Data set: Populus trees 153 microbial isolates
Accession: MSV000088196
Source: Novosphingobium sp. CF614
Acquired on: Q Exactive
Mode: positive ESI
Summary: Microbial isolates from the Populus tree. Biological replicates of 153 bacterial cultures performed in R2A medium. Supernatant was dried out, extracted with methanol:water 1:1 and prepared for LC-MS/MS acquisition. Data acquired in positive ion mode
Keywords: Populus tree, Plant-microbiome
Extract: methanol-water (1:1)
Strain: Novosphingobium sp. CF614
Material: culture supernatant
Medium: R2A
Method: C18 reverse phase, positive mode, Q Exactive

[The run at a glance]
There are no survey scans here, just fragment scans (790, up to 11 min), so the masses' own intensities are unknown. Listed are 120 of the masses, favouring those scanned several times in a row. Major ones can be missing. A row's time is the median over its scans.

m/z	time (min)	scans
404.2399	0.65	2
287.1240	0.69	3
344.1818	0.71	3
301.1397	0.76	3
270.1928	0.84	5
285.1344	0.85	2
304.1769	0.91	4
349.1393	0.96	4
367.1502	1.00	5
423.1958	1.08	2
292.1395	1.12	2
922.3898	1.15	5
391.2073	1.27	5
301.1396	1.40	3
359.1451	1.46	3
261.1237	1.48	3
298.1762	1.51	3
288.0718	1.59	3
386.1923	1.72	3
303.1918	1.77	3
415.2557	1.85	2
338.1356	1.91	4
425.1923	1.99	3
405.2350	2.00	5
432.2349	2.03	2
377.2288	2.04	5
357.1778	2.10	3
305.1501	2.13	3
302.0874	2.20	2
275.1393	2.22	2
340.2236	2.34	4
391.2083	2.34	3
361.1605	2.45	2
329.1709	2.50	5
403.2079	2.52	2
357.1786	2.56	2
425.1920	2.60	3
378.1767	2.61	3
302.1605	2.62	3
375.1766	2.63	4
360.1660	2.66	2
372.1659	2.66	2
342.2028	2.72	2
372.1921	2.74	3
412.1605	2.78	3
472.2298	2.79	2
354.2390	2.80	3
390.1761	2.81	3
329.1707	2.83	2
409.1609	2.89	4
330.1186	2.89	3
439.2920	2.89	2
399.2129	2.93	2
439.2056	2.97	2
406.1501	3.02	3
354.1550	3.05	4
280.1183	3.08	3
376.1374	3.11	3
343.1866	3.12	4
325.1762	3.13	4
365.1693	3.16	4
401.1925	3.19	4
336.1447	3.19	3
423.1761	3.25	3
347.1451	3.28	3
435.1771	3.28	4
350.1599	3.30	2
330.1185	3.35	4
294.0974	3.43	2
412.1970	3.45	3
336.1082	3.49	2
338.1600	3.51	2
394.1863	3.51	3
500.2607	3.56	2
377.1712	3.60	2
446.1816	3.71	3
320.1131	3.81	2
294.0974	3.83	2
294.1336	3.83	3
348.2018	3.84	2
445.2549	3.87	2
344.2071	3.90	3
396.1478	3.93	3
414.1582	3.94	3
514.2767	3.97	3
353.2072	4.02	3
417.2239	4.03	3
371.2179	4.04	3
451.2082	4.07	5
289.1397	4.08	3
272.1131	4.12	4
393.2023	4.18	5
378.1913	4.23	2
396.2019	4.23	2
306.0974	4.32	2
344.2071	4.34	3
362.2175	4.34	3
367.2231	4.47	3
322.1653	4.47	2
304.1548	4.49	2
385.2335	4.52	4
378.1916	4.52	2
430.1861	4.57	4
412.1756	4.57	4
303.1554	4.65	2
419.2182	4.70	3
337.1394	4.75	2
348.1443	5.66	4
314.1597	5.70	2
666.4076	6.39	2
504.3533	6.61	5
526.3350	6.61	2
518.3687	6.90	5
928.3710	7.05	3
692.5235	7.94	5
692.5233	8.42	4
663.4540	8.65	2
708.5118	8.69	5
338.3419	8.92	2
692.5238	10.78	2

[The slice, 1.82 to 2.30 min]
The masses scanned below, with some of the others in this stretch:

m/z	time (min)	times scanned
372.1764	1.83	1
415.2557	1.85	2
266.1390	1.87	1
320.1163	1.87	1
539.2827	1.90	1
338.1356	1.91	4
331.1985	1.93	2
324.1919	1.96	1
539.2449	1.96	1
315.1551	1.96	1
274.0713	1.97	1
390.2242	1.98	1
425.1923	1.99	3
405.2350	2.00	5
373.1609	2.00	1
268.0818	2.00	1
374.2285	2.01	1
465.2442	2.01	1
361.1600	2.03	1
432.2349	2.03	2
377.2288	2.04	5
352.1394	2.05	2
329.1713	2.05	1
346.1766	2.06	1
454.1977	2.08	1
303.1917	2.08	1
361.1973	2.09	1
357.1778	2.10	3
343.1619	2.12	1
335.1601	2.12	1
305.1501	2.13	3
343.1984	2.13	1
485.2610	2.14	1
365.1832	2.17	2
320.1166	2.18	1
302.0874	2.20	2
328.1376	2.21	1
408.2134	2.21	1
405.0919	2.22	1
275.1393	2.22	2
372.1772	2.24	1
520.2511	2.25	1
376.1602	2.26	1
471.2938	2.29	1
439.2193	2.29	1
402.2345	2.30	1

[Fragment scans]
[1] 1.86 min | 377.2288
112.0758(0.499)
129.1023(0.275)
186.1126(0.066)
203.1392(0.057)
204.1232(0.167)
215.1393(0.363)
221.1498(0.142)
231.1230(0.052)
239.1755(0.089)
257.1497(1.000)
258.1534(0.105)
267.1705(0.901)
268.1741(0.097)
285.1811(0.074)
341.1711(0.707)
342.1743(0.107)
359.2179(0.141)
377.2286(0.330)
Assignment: C17H33N2O7+; most likely C17H32N2O7 as [M+H]+. No structure assigned.
Peak formulas, by exact mass:
377.2286 = C17H33N2O7+ precursor
359.2179 = C17H31N2O6+ (loss of H2O)
285.1811 = C14H25N2O4+ (loss of C3H8O3)
267.1705 = C14H23N2O3+
257.1497 = C12H21N2O4+
239.1755 = C13H23N2O2+
231.1230 = C11H19O5+
221.1498 = C9H21N2O4+
215.1393 = C10H19N2O3+
204.1232 = C9H18NO4+
203.1392 = C9H19N2O3+
186.1126 = C9H16NO3+
129.1023 = C6H13N2O+
112.0758 = C6H10NO+

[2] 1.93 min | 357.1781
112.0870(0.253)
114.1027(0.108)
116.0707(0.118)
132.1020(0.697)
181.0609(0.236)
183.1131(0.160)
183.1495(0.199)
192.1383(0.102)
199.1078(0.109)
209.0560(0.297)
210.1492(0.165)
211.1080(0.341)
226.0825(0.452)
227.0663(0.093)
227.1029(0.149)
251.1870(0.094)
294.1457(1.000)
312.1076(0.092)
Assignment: C15H25N4O6+; most likely C15H24N4O6 as [M+H]+. No structure assigned.
Peak formulas, by exact mass:
294.1457 = C14H20N3O4+ (loss of CH5NO2)
251.1870 = C13H23N4O+
227.1029 = C10H15N2O4+
227.0663 = C9H11N2O5+
226.0825 = C9H12N3O4+
211.1080 = C10H15N2O3+
210.1492 = C12H20NO2+
209.0560 = C9H9N2O4+
199.1078 = C9H15N2O3+
192.1383 = C12H18NO+
183.1495 = C10H19N2O+
183.1131 = C9H15N2O2+
181.0609 = C8H9N2O3+
132.1020 = C6H14NO2+
116.0707 = C5H10NO2+
114.1027 = C5H12N3+
112.0870 = C5H10N3+

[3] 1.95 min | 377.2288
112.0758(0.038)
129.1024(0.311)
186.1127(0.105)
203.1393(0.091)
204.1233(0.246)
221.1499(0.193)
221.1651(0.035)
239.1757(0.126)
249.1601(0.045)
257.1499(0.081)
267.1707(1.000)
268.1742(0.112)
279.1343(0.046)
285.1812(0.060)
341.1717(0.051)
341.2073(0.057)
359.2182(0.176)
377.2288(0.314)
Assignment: C17H33N2O7+; most likely C17H32N2O7 as [M+H]+. No structure assigned.
Peak formulas, by exact mass:
377.2288 = C17H33N2O7+ precursor
359.2182 = C17H31N2O6+ (loss of H2O)
341.2073 = C17H29N2O5+ (loss of 2 H2O)
285.1812 = C14H25N2O4+ (loss of C3H8O3)
279.1343 = C14H19N2O4+
267.1707 = C14H23N2O3+
257.1499 = C12H21N2O4+
249.1601 = C14H21N2O2+
239.1757 = C13H23N2O2+
221.1499 = C9H21N2O4+
204.1233 = C9H18NO4+
203.1393 = C9H19N2O3+
186.1127 = C9H16NO3+
129.1024 = C6H13N2O+

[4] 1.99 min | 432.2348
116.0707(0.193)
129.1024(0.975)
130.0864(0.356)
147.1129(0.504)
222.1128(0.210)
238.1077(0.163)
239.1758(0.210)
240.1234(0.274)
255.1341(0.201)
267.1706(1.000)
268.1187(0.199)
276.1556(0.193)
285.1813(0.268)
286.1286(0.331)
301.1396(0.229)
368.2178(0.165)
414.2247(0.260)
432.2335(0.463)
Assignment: Tentative composition C19H34N3O8+.
Peak formulas, by exact mass:
432.2335 = C19H34N3O8+ precursor
414.2247 = C19H32N3O7+ (loss of H2O)
368.2178 = C18H30N3O5+ (loss of CH2O2 + H2O)
301.1396 = C13H21N2O6+
286.1286 = C13H20NO6+
285.1813 = C14H25N2O4+
276.1556 = C11H22N3O5+
268.1187 = C13H18NO5+
267.1706 = C14H23N2O3+
255.1341 = C12H19N2O4+
240.1234 = C12H18NO4+
239.1758 = C13H23N2O2+
238.1077 = C12H16NO4+
222.1128 = C12H16NO3+
147.1129 = C6H15N2O2+
130.0864 = C6H12NO2+
129.1024 = C6H13N2O+
116.0707 = C5H10NO2+

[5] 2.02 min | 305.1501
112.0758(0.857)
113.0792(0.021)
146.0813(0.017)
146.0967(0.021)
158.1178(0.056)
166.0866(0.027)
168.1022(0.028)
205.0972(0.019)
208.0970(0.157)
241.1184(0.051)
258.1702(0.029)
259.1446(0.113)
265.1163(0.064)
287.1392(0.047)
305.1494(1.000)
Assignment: Composition C16H21N2O4+; not identified further. Class: Carboxylic acids and derivatives.
Peak formulas, by exact mass:
305.1494 = C16H21N2O4+ precursor
287.1392 = C16H19N2O3+ (loss of H2O)
259.1446 = C15H19N2O2+ (loss of CH2O2)
241.1184 = C11H17N2O4+ (loss of C5H4)
208.0970 = C11H14NO3+ (loss of C5H7NO)
158.1178 = C8H16NO2+
112.0758 = C6H10NO+

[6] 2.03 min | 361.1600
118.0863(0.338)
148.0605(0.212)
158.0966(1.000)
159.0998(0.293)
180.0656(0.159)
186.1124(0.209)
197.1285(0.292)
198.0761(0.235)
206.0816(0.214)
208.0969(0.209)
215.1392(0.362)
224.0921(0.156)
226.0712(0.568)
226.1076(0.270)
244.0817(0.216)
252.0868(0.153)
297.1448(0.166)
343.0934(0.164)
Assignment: C15H25N2O8+; most likely C15H24N2O8 as [M+H]+. No structure assigned. Class: Carboxylic acids and derivatives. A better scan would help confirm this.
Peak formulas, by exact mass:
297.1448 = C14H21N2O5+ (loss of CH2O2 + H2O)
252.0868 = C12H14NO5+
244.0817 = C10H14NO6+
226.1076 = C11H16NO4+
226.0712 = C10H12NO5+
224.0921 = C11H14NO4+
215.1392 = C10H19N2O3+
208.0969 = C11H14NO3+
198.0761 = C9H12NO4+
197.1285 = C10H17N2O2+
186.1124 = C9H16NO3+
180.0656 = C9H10NO3+
158.0966 = C11H12N+
148.0605 = C5H10NO4+
118.0863 = C5H12NO2+

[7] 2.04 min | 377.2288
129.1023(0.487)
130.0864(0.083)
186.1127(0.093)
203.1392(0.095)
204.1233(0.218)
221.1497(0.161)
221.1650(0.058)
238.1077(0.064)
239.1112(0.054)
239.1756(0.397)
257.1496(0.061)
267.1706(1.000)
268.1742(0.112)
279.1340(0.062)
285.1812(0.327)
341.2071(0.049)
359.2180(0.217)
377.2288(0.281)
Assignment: C17H33N2O7+; most likely C17H32N2O7 as [M+H]+. No structure assigned.
Peak formulas, by exact mass:
377.2288 = C17H33N2O7+ precursor
359.2180 = C17H31N2O6+ (loss of H2O)
341.2071 = C17H29N2O5+ (loss of 2 H2O)
285.1812 = C14H25N2O4+ (loss of C3H8O3)
279.1340 = C14H19N2O4+
267.1706 = C14H23N2O3+
257.1496 = C12H21N2O4+
239.1756 = C13H23N2O2+
221.1497 = C9H21N2O4+
204.1233 = C9H18NO4+
203.1392 = C9H19N2O3+
186.1127 = C9H16NO3+
130.0864 = C6H12NO2+
129.1023 = C6H13N2O+

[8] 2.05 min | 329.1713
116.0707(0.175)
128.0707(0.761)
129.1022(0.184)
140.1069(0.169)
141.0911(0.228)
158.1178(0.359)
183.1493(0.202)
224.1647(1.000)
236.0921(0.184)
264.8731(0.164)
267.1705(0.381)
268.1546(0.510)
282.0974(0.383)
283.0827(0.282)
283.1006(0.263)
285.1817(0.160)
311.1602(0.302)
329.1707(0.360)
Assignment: C15H25N2O6+; most likely C15H24N2O6 as [M+H]+. No structure assigned.
Peak formulas, by exact mass:
329.1707 = C15H25N2O6+ precursor
311.1602 = C15H23N2O5+ (loss of H2O)
285.1817 = C14H25N2O4+ (loss of CO2)
268.1546 = C14H22NO4+ (loss of CH3NO2)
267.1705 = C14H23N2O3+ (loss of CH2O3)
236.0921 = C12H14NO4+
224.1647 = C13H22NO2+
183.1493 = C10H19N2O+
158.1178 = C8H16NO2+
141.0911 = C8H13O2+
140.1069 = C8H14NO+
129.1022 = C6H13N2O+
128.0707 = C6H10NO2+
116.0707 = C5H10NO2+

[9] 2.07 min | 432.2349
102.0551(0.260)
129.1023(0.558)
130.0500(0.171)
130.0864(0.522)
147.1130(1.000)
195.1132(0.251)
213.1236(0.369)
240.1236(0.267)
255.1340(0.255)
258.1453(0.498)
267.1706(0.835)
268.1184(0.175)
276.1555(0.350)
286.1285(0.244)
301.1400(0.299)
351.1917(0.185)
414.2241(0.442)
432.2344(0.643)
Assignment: Tentative composition C19H34N3O8+.
Peak formulas, by exact mass:
432.2344 = C19H34N3O8+ precursor
414.2241 = C19H32N3O7+ (loss of H2O)
351.1917 = C18H27N2O5+
301.1400 = C13H21N2O6+
286.1285 = C13H20NO6+
276.1555 = C11H22N3O5+
268.1184 = C13H18NO5+
267.1706 = C14H23N2O3+
258.1453 = C11H20N3O4+
255.1340 = C12H19N2O4+
240.1236 = C12H18NO4+
213.1236 = C10H17N2O3+
195.1132 = C10H15N2O2+
147.1130 = C6H15N2O2+
130.0864 = C6H12NO2+
130.0500 = C5H8NO3+
129.1023 = C6H13N2O+
102.0551 = C4H8NO2+

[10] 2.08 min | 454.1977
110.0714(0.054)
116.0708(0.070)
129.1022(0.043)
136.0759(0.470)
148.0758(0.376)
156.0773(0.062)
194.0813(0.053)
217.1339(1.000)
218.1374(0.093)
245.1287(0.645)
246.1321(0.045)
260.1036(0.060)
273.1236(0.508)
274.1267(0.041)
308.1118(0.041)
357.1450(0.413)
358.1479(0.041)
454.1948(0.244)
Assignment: C24H28N3O6+; most likely C24H27N3O6 as [M+H]+. No structure assigned. Class: Carboxylic acids and derivatives.
Peak formulas, by exact mass:
454.1948 = C24H28N3O6+ precursor
357.1450 = C19H21N2O5+ (loss of C5H7NO)
273.1236 = C15H17N2O3+
260.1036 = C13H14N3O3+
245.1287 = C14H17N2O2+
217.1339 = C13H17N2O+
194.0813 = C10H12NO3+
156.0773 = C6H10N3O2+
148.0758 = C9H10NO+
136.0759 = C8H10NO+
129.1022 = C6H13N2O+
116.0708 = C5H10NO2+
110.0714 = C5H8N3+

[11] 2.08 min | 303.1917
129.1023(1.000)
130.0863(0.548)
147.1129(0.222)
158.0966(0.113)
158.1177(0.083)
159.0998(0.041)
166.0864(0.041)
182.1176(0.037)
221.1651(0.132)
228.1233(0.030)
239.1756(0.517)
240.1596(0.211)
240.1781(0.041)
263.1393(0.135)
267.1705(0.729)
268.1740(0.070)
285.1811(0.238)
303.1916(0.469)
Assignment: C14H27N2O5+; most likely C14H26N2O5 as [M+H]+. No structure assigned. Class: Carboxylic acids and derivatives.
Peak formulas, by exact mass:
303.1916 = C14H27N2O5+ precursor
285.1811 = C14H25N2O4+ (loss of H2O)
267.1705 = C14H23N2O3+ (loss of 2 H2O)
240.1596 = C13H22NO3+ (loss of CH5NO2)
239.1756 = C13H23N2O2+ (loss of CH2O2 + H2O)
221.1651 = C13H21N2O+
166.0864 = C9H12NO2+
158.1177 = C8H16NO2+
158.0966 = C11H12N+
147.1129 = C6H15N2O2+
130.0863 = C6H12NO2+
129.1023 = C6H13N2O+

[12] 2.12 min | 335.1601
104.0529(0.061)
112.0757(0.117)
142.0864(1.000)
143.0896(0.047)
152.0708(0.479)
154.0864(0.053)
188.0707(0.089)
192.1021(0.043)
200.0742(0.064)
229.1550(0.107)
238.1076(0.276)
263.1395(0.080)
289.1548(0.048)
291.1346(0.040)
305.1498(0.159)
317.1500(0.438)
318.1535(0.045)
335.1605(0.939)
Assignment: C17H23N2O5+; most likely C17H22N2O5 as [M+H]+. No structure assigned. Class: Carboxylic acids and derivatives.
Peak formulas, by exact mass:
335.1605 = C17H23N2O5+ precursor
317.1500 = C17H21N2O4+ (loss of H2O)
305.1498 = C16H21N2O4+ (loss of CH2O)
291.1346 = C15H19N2O4+ (loss of C2H4O)
289.1548 = C16H21N2O3+ (loss of CH2O2)
263.1395 = C14H19N2O3+ (loss of C3H4O2)
238.1076 = C12H16NO4+ (loss of C5H7NO)
192.1021 = C11H14NO2+
188.0707 = C11H10NO2+
154.0864 = C8H12NO2+
152.0708 = C8H10NO2+
142.0864 = C7H12NO2+
112.0757 = C6H10NO+

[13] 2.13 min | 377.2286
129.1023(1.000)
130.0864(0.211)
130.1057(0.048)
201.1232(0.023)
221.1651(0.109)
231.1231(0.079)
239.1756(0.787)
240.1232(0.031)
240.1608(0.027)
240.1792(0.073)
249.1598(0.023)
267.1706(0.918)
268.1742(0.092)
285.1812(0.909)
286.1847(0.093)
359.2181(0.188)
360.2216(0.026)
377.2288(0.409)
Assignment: C17H33N2O7+; most likely C17H32N2O7 as [M+H]+. No structure assigned.
Peak formulas, by exact mass:
377.2288 = C17H33N2O7+ precursor
359.2181 = C17H31N2O6+ (loss of H2O)
285.1812 = C14H25N2O4+ (loss of C3H8O3)
267.1706 = C14H23N2O3+
239.1756 = C13H23N2O2+
231.1231 = C11H19O5+
130.0864 = C6H12NO2+
129.1023 = C6H13N2O+

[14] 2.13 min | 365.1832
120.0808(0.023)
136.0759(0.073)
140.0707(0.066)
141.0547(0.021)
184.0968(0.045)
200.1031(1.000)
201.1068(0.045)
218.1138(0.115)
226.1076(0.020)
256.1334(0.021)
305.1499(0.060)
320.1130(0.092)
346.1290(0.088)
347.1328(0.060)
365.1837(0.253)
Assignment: C17H25N4O5+; most likely C17H24N4O5 as [M+H]+. No structure assigned.
Peak formulas, by exact mass:
365.1837 = C17H25N4O5+ precursor
305.1499 = C16H21N2O4+ (loss of CH4N2O)
218.1138 = C8H16N3O4+
200.1031 = C8H14N3O3+
184.0968 = C9H14NO3+
140.0707 = C7H10NO2+
136.0759 = C8H10NO+

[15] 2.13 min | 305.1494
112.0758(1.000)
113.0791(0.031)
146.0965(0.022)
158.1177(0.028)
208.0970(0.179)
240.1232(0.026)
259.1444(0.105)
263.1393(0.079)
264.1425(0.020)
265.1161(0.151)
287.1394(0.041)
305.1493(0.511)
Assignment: Composition C16H21N2O4+; not identified further. Class: Carboxylic acids and derivatives. May be an in-source fragment.
Peak formulas, by exact mass:
305.1493 = C16H21N2O4+ precursor
287.1394 = C16H19N2O3+ (loss of H2O)
263.1393 = C14H19N2O3+ (loss of C2H2O)
259.1444 = C15H19N2O2+ (loss of CH2O2)
208.0970 = C11H14NO3+ (loss of C5H7NO)
112.0758 = C6H10NO+

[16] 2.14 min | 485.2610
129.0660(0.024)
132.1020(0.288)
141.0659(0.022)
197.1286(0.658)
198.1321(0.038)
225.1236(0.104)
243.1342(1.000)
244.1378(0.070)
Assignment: Composition C22H37N4O8+; not identified further.
Peak formulas, by exact mass:
243.1342 = C11H19N2O4+
225.1236 = C11H17N2O3+
197.1286 = C10H17N2O2+
132.1020 = C6H14NO2+

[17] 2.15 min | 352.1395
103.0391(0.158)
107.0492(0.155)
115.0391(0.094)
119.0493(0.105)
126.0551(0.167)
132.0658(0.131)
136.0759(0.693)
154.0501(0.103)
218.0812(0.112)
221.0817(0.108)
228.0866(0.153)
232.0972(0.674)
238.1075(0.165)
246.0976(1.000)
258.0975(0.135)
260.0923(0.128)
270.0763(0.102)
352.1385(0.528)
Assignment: Composition C17H22NO7+; not identified further. Class: Carboxylic acids and derivatives.
Peak formulas, by exact mass:
352.1385 = C17H22NO7+ precursor
270.0763 = C15H12NO4+
260.0923 = C14H14NO4+ (loss of C3H8O3)
258.0975 = C11H16NO6+ (loss of C6H6O)
246.0976 = C10H16NO6+
238.1075 = C12H16NO4+
232.0972 = C13H14NO3+
228.0866 = C10H14NO5+
221.0817 = C12H13O4+
218.0812 = C12H12NO3+
154.0501 = C7H8NO3+
136.0759 = C8H10NO+
132.0658 = C5H10NO3+
126.0551 = C6H8NO2+
119.0493 = C8H7O+
115.0391 = C5H7O3+
107.0492 = C7H7O+
103.0391 = C4H7O3+

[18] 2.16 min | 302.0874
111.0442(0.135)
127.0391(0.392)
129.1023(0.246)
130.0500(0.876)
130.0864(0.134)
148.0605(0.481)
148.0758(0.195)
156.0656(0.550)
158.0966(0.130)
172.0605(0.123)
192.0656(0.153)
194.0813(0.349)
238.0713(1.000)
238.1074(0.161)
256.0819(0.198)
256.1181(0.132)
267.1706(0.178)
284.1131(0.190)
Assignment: Composition C12H16NO8+; not identified further. Class: Carboxylic acids and derivatives.
Peak formulas, by exact mass:
256.0819 = C11H14NO6+ (loss of CH2O2)
238.0713 = C11H12NO5+ (loss of CH2O2 + H2O)
194.0813 = C10H12NO3+
192.0656 = C10H10NO3+
172.0605 = C7H10NO4+
156.0656 = C7H10NO3+
148.0758 = C9H10NO+
148.0605 = C5H10NO4+
130.0864 = C6H12NO2+
130.0500 = C5H8NO3+
127.0391 = C6H7O3+
111.0442 = C6H7O2+

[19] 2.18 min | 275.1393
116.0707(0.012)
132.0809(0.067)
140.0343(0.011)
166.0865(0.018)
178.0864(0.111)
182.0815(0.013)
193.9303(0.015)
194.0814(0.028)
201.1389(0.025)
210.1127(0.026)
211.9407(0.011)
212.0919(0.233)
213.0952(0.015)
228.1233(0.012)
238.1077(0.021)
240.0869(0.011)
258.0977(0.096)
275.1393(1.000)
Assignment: Tentative composition C15H19N2O3+. A better scan would help confirm this.

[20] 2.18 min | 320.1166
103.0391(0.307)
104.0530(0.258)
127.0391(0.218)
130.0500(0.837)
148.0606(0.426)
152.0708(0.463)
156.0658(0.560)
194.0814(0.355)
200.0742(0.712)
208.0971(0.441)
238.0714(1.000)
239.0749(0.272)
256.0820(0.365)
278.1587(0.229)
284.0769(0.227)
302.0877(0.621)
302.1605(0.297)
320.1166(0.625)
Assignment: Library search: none. Formula candidates: C13H22NO6S+, score 0.80. Assuming C13H22NO6S+: fragment formulas: 256.0820 C11H14NO6+, 238.0714 C11H12NO5+, 208.0971 C11H14NO3+, 200.0742 C9H14NO2S+, 194.0814 C10H12NO3+, 156.0658 C7H10NO3+, 152.0708 C8H10NO2+, 148.0606 C5H10NO4+, 130.0500 C5H8NO3+, 127.0391 C6H7O3+, 104.0530 C4H10NS+, 103.0391 C4H7O3+.

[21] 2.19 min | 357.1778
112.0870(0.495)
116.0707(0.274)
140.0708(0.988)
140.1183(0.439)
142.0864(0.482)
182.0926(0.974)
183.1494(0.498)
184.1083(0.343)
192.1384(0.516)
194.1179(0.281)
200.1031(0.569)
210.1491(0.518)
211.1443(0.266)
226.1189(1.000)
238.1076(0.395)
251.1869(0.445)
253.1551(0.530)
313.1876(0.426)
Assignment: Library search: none. Formula candidates: C15H25N4O6+, score 0.09. Precursor loses CO2 to 313.1876. Small ions: 142.0864 C7H12NO2+, 140.1183 C7H14N3+, 140.0708 C7H10NO2+, 116.0707 C5H10NO2+, 112.0870 C5H10N3+.

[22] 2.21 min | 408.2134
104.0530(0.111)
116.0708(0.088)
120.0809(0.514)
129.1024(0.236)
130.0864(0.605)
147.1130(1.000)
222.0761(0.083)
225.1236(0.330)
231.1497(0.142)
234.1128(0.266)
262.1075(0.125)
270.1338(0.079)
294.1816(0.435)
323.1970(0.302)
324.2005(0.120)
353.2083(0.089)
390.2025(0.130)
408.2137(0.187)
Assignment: C20H30N3O6+; most likely C20H29N3O6 as [M+H]+. No structure assigned. Class: Carboxylic acids and derivatives.
Peak formulas, by exact mass:
408.2137 = C20H30N3O6+ precursor
390.2025 = C20H28N3O5+ (loss of H2O)
353.2083 = C18H29N2O5+ (loss of C2HNO)
323.1970 = C17H27N2O4+ (loss of C3H3NO2)
294.1816 = C15H24N3O3+
270.1338 = C13H20NO5+
262.1075 = C14H16NO4+
234.1128 = C13H16NO3+
231.1497 = C14H19N2O+
225.1236 = C11H17N2O3+
222.0761 = C11H12NO4+
147.1130 = C6H15N2O2+
130.0864 = C6H12NO2+
129.1024 = C6H13N2O+
120.0809 = C8H10N+
116.0708 = C5H10NO2+

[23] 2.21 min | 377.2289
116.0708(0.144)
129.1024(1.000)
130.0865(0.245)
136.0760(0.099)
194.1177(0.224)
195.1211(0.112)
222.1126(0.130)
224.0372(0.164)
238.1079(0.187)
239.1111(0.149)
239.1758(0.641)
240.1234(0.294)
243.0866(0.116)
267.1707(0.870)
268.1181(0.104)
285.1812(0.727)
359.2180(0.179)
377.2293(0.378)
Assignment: C17H33N2O7+; most likely C17H32N2O7 as [M+H]+. No structure assigned.
Peak formulas, by exact mass:
377.2293 = C17H33N2O7+ precursor
359.2180 = C17H31N2O6+ (loss of H2O)
285.1812 = C14H25N2O4+ (loss of C3H8O3)
267.1707 = C14H23N2O3+
239.1758 = C13H23N2O2+
194.1177 = C11H16NO2+
136.0760 = C8H10NO+
130.0865 = C6H12NO2+
129.1024 = C6H13N2O+
116.0708 = C5H10NO2+

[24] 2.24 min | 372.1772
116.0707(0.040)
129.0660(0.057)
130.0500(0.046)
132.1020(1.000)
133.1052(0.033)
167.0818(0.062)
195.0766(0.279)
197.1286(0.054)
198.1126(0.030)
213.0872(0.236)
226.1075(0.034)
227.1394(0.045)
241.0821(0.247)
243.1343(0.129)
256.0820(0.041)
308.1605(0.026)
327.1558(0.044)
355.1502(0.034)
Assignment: C16H26N3O7+; most likely C16H25N3O7 as [M+H]+. No structure assigned.
Ranked candidates:
Glu-Glu-Ile, CCC(C)C(NC(=O)C(CCC(=O)O)NC(=O)C(N)CCC(=O)O)C(=O)O as [M+H-H2O]+ (0.05)
Glu-Glu-Leu, CC(C)CC(NC(=O)C(CCC(=O)O)NC(=O)C(N)CCC(=O)O)C(=O)O as [M+H-H2O]+ (0.04)
CCC(C)C(NC(=O)C(CCC(=O)O)NC(=O)C1CCC(=O)N1)C(=O)O as [M+H]+ (in silico) (0.04)
other (0.87)
Peak formulas, by exact mass:
327.1558 = C15H23N2O6+ (loss of CH3NO)
256.0820 = C11H14NO6+
243.1343 = C11H19N2O4+
241.0821 = C10H13N2O5+
227.1394 = C11H19N2O3+
213.0872 = C9H13N2O4+
197.1286 = C10H17N2O2+
195.0766 = C9H11N2O3+
167.0818 = C8H11N2O2+
132.1020 = C6H14NO2+
130.0500 = C5H8NO3+
129.0660 = C5H9N2O2+
116.0707 = C5H10NO2+

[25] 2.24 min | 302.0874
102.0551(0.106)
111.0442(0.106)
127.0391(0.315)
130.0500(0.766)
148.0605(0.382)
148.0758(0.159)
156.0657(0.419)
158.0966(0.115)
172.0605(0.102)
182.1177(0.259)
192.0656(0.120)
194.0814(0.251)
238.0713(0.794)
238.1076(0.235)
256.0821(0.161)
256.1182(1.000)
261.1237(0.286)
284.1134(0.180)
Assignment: C12H16NO8+; most likely C12H15NO8 as [M+H]+. No structure assigned. Class: Carboxylic acids and derivatives.
Peak formulas, by exact mass:
256.0821 = C11H14NO6+ (loss of CH2O2)
238.0713 = C11H12NO5+ (loss of CH2O2 + H2O)
194.0814 = C10H12NO3+
192.0656 = C10H10NO3+
172.0605 = C7H10NO4+
156.0657 = C7H10NO3+
148.0758 = C9H10NO+
148.0605 = C5H10NO4+
130.0500 = C5H8NO3+
127.0391 = C6H7O3+
111.0442 = C6H7O2+
102.0551 = C4H8NO2+

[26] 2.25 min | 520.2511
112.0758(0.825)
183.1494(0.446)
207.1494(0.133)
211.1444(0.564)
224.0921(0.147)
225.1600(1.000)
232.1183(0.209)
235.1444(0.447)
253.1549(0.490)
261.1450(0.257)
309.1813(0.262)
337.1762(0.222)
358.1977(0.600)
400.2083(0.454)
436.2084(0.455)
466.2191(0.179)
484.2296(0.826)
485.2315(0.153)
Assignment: C22H38N3O11+; most likely C22H37N3O11 as [M+H]+. No structure assigned.
Peak formulas, by exact mass:
484.2296 = C22H34N3O9+ (loss of 2 H2O)
466.2191 = C22H32N3O8+ (loss of 3 H2O)
436.2084 = C21H30N3O7+
400.2083 = C18H30N3O7+
358.1977 = C16H28N3O6+
337.1762 = C17H25N2O5+
309.1813 = C16H25N2O4+
261.1450 = C11H21N2O5+
253.1549 = C13H21N2O3+
235.1444 = C13H19N2O2+
232.1183 = C10H18NO5+
225.1600 = C12H21N2O2+
224.0921 = C11H14NO4+
211.1444 = C11H19N2O2+
207.1494 = C12H19N2O+
183.1494 = C10H19N2O+
112.0758 = C6H10NO+

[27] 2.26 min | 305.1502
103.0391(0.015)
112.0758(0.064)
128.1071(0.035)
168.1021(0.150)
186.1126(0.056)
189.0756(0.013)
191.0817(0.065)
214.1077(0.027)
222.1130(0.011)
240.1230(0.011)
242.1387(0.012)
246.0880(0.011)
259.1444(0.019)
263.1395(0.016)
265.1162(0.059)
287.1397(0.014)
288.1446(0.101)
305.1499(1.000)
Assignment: Tentative composition C16H21N2O4+.
Peak formulas, by exact mass:
305.1499 = C16H21N2O4+ precursor
287.1397 = C16H19N2O3+ (loss of H2O)
263.1395 = C14H19N2O3+ (loss of C2H2O)
259.1444 = C15H19N2O2+ (loss of CH2O2)
240.1230 = C12H18NO4+ (loss of C4H3N)
222.1130 = C12H16NO3+ (loss of C4H5NO)
214.1077 = C10H16NO4+ (loss of C6H5N)
191.0817 = C10H11N2O2+
186.1126 = C9H16NO3+
168.1021 = C9H14NO2+
128.1071 = C7H14NO+
112.0758 = C6H10NO+
103.0391 = C4H7O3+

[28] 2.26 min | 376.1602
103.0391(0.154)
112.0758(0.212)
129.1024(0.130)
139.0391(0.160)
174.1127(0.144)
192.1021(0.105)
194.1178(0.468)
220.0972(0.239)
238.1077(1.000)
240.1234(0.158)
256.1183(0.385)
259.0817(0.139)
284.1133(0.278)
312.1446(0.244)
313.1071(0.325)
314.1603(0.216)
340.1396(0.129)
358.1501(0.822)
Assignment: Composition C16H26NO9+; not identified further. Class: Carboxylic acids and derivatives.
Peak formulas, by exact mass:
358.1501 = C16H24NO8+ (loss of H2O)
340.1396 = C16H22NO7+ (loss of 2 H2O)
314.1603 = C15H24NO6+ (loss of CH2O3)
312.1446 = C15H22NO6+ (loss of CH2O2 + H2O)
284.1133 = C13H18NO6+ (loss of C3H8O3)
259.0817 = C11H15O7+
256.1183 = C12H18NO5+
240.1234 = C12H18NO4+
238.1077 = C12H16NO4+
194.1178 = C11H16NO2+
192.1021 = C11H14NO2+
174.1127 = C8H16NO3+
139.0391 = C7H7O3+
112.0758 = C6H10NO+
103.0391 = C4H7O3+

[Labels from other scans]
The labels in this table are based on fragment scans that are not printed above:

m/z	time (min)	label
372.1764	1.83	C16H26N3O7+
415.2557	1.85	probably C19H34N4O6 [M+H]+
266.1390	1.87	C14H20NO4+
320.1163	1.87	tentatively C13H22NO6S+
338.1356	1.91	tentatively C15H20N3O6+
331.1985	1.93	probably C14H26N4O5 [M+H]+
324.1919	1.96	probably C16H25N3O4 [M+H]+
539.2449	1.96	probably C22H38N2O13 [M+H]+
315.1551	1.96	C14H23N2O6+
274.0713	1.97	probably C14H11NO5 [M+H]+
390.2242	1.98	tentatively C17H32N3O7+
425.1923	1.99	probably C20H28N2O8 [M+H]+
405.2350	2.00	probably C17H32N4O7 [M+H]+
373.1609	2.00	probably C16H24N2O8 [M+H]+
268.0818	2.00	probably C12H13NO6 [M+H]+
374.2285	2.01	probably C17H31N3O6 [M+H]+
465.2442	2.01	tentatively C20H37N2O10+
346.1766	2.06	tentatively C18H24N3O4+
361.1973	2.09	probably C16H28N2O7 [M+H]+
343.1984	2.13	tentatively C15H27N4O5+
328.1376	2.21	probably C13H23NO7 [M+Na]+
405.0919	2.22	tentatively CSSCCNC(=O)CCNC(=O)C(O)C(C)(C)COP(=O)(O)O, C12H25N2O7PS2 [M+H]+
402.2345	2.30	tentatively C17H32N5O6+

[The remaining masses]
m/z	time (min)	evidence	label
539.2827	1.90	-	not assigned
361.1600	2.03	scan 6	probably C15H24N2O8 [M+H]+
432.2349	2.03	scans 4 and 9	tentatively C19H34N3O8+
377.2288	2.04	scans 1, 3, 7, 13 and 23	probably C17H32N2O7 [M+H]+
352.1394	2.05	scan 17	C17H22NO7+
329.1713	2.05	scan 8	probably C15H24N2O6 [M+H]+
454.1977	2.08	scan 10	probably C24H27N3O6 [M+H]+
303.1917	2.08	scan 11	probably C14H26N2O5 [M+H]+
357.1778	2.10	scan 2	probably C15H24N4O6 [M+H]+
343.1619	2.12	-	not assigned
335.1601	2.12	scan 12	probably C17H22N2O5 [M+H]+
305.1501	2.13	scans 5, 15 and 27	C16H21N2O4+
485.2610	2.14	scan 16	C22H37N4O8+
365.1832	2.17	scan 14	probably C17H24N4O5 [M+H]+
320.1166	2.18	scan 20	not assigned
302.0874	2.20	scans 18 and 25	probably C12H15NO8 [M+H]+
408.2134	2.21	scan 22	probably C20H29N3O6 [M+H]+
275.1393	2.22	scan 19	tentatively C15H19N2O3+
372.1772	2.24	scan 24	probably C16H25N3O7 [M+H]+
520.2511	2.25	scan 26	probably C22H37N3O11 [M+H]+
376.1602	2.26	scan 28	C16H26NO9+
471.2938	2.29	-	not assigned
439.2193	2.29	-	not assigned